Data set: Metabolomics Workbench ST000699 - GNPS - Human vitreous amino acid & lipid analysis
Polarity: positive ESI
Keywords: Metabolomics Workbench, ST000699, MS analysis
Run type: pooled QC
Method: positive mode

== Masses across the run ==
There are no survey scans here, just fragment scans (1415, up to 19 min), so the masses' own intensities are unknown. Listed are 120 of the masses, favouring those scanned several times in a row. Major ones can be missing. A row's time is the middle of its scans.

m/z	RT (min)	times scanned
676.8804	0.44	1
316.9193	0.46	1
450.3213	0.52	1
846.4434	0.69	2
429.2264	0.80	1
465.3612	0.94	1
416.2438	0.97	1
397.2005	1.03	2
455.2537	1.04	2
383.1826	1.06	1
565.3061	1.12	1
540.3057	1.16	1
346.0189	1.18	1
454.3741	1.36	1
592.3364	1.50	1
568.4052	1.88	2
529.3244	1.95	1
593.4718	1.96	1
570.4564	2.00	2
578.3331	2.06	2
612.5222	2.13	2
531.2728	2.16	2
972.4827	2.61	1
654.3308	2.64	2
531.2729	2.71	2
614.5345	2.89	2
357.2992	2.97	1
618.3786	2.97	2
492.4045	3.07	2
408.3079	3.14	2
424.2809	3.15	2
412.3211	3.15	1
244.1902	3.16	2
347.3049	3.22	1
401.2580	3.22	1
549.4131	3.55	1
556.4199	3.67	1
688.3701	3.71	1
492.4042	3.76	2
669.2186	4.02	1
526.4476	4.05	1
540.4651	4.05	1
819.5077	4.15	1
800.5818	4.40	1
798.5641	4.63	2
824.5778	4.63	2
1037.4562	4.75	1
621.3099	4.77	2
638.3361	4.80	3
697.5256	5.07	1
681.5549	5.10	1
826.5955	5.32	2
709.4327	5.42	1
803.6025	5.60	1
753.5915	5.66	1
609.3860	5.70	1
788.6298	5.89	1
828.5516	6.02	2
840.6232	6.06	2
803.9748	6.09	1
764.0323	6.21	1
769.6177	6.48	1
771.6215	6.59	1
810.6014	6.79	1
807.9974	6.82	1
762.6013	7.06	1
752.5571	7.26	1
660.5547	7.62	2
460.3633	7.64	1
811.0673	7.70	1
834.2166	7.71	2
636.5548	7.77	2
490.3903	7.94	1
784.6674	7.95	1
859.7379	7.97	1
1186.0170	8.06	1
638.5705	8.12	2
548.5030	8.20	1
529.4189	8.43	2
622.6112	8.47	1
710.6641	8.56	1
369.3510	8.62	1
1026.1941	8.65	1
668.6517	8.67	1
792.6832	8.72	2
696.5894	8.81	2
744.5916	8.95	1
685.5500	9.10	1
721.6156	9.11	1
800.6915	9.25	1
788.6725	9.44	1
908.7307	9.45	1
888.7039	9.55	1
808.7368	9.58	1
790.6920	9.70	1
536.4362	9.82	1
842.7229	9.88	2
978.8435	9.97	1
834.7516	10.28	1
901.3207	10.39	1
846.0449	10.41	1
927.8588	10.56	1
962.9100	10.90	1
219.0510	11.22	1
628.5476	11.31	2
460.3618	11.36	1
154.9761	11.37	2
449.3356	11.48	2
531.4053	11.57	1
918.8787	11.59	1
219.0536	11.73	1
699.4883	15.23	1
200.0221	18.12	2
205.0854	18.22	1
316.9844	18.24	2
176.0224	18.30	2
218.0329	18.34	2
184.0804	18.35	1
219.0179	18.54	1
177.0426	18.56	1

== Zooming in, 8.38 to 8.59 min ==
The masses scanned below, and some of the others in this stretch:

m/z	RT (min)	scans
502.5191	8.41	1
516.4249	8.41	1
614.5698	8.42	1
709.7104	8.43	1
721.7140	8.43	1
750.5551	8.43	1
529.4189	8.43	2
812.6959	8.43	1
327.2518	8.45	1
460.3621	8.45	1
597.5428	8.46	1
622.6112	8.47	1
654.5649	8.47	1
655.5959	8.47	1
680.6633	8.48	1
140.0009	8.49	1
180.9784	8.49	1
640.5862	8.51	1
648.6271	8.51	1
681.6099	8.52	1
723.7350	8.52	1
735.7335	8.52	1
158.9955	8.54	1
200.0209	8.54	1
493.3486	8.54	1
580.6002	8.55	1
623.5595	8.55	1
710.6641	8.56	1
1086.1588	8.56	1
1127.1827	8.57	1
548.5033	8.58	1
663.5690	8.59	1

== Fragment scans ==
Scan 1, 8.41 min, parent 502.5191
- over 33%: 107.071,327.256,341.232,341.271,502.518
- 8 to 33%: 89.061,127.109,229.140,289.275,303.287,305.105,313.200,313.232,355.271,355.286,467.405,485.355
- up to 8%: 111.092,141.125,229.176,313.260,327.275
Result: Fragments with one fitting formula: 111.092 C6H11N2+, 107.071 C4H11O3+.

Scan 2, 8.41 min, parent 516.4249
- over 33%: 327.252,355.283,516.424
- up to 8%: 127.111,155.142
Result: Composition C29H58NO6+; not identified further.
Assigned peaks:
- m/z 127.111 C8H15O+
- m/z 155.142 C10H19O+
- m/z 327.252 C19H35O4+
- m/z 355.283 C21H39O4+
- m/z 516.424 C29H58NO6+ precursor

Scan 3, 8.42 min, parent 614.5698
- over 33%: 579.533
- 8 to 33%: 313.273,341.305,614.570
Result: Lipid: DG 16:0_18:0 (C37H72O5, [M+NH4]+).
Assigned peaks:
- m/z 313.273 C19H37O3+
- m/z 341.305 C21H41O3+
- m/z 579.533 C37H71O4+ (H2O + NH3 lost)
- m/z 614.570 C37H76NO5+ precursor

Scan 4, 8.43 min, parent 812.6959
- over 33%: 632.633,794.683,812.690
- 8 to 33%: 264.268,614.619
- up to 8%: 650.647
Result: Likely formula C48H93NO8 ([M+H]+, ion C48H94NO8+). Likely class: Sphingolipids.
Assigned peaks:
- m/z 264.268 C18H34N+
- m/z 632.633 C42H82NO2+
- m/z 650.647 C42H84NO3+
- m/z 794.683 C48H92NO7+ (H2O lost)
- m/z 812.690 C48H94NO8+ precursor

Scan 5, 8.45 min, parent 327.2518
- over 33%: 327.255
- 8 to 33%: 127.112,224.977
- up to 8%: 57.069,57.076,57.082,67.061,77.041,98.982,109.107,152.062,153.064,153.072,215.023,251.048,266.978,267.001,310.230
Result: Fragments with one fitting formula: 127.112 C8H15O+, 57.069 C4H9+.

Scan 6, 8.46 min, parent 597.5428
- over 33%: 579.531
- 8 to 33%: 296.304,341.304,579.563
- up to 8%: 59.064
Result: Comes out with scan 3, and together they fit one molecule, C37H72O5, as [M+NH4]+ there and [M+H]+ here. That would make the ion C37H73O5+.
Assigned peaks:
- m/z 341.304 C21H41O3+
- m/z 579.531 C37H71O4+ (H2O lost)

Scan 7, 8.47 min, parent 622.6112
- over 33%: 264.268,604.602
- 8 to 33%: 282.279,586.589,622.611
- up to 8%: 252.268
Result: The fragments point to ceramide: Cer 18:1;O2/22:0, C40H79NO3, [M+H]+.
Assigned peaks:
- m/z 252.268 C17H34N+
- m/z 264.268 C18H34N+
- m/z 282.279 C18H36NO+
- m/z 586.589 C40H76NO+ (2 H2O lost)
- m/z 604.602 C40H78NO2+ (H2O lost)
- m/z 622.611 C40H80NO3+ precursor

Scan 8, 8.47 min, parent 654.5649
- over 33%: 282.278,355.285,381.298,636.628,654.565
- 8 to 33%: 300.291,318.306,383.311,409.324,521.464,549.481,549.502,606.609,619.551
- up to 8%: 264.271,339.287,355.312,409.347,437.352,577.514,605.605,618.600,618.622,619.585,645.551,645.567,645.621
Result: Composition C39H76NO6+; not identified further. A better scan would help confirm this.

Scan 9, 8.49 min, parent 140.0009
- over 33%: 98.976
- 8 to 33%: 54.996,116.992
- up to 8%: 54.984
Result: Likely inorganic or metal-containing ion. A better scan would help confirm this.

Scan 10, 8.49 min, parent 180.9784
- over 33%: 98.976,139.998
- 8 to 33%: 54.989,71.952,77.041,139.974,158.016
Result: Likely inorganic or metal-containing ion.

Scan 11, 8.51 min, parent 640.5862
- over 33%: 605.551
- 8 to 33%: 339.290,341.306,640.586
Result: Likely formula C39H74O5 ([M+NH4]+, ion C39H78NO5+). Likely class: Glycerolipids.
Assigned peaks:
- m/z 339.290 C21H39O3+
- m/z 341.306 C21H41O3+
- m/z 605.551 C39H73O4+ (H2O + NH3 lost)
- m/z 640.586 C39H78NO5+ precursor

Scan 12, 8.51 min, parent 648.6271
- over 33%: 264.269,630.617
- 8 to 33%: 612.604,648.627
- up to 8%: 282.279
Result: Lipid: Cer 18:1;O2/24:1 (C42H81NO3, [M+H]+).
Assigned peaks:
- m/z 264.269 C18H34N+
- m/z 282.279 C18H36NO+
- m/z 612.604 C42H78NO+ (2 H2O lost)
- m/z 630.617 C42H80NO2+ (H2O lost)
- m/z 648.627 C42H82NO3+ precursor

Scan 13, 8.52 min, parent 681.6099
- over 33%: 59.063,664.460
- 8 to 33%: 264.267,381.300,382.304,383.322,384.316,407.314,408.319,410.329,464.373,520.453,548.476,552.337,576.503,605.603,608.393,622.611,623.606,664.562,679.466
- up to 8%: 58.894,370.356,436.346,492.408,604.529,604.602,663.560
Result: Best ion formula, uncertain: C41H81N2O5+. Another ion of the same compound would help confirm this.

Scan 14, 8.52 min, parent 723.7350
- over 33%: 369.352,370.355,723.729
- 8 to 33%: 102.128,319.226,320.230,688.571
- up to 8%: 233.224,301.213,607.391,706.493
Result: Fragments with one fitting formula: 102.128 C6H16N+. Formula candidates: C46H95N2O3+ 0.33.

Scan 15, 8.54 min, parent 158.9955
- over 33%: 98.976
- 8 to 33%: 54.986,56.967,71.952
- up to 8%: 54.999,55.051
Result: Likely inorganic or metal-containing ion.

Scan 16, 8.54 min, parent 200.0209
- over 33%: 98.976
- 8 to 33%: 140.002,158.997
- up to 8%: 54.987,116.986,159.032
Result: Likely calcium adduct ion: CaC6H10NO4+.

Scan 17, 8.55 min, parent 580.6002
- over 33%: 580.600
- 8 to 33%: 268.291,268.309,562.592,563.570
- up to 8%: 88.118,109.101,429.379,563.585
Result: Best ion formula, uncertain: C38H78NO2+.

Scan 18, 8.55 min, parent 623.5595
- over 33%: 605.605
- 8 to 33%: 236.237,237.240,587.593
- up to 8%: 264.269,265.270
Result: Comes out with scan 11, and together they fit one molecule, C39H74O5, as [M+NH4]+ there and [M+H]+ here. So this ion is probably C39H75O5+.

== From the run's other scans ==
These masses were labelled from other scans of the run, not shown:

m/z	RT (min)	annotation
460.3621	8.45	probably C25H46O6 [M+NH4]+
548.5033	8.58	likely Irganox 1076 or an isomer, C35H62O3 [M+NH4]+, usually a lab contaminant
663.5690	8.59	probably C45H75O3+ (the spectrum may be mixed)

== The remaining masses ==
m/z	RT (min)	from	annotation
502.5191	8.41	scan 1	not assigned
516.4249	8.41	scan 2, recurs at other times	C29H58NO6+ (perhaps background, or a peak's tail)
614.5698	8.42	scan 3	DG 16:0_18:0, C37H72O5 [M+NH4]+
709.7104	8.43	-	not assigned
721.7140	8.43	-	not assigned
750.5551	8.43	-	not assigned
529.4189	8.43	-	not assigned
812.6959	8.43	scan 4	probably C48H93NO8 [M+H]+
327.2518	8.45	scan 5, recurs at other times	not assigned (perhaps background, or a peak's tail)
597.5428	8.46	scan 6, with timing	probably [M+H]+ of the molecule that gives 614.5698 (DG 16:0_18:0)
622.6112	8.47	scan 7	Cer 18:1;O2/22:0, C40H79NO3 [M+H]+
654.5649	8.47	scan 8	probably C39H76NO6+
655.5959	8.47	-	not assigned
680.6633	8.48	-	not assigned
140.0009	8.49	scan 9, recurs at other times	probably an inorganic or metal-containing ion (perhaps background, or a peak's tail)
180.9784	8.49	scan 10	probably an inorganic or metal-containing ion
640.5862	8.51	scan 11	probably C39H74O5 [M+NH4]+
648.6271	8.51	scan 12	Cer 18:1;O2/24:1, C42H81NO3 [M+H]+
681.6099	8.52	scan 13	tentatively C41H81N2O5+
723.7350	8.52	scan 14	not assigned
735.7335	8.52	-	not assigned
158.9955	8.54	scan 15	probably an inorganic or metal-containing ion
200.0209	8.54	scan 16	probably a calcium adduct ion
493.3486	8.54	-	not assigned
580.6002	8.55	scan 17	tentatively C38H78NO2+
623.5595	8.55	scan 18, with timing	probably [M+H]+ of the molecule that gives 640.5862 (C39H74O5)
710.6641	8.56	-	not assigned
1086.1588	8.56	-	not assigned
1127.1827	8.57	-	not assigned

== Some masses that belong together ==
- At 8.42 min, 2 masses probably come from one molecule, DG 16:0_18:0 (C37H72O5): 614.5698 [M+NH4]+ and 597.5428 [M+H]+.
- At 8.51 min, 2 masses probably come from one molecule, C39H74O5: 640.5862 [M+NH4]+ and 623.5595 [M+H]+.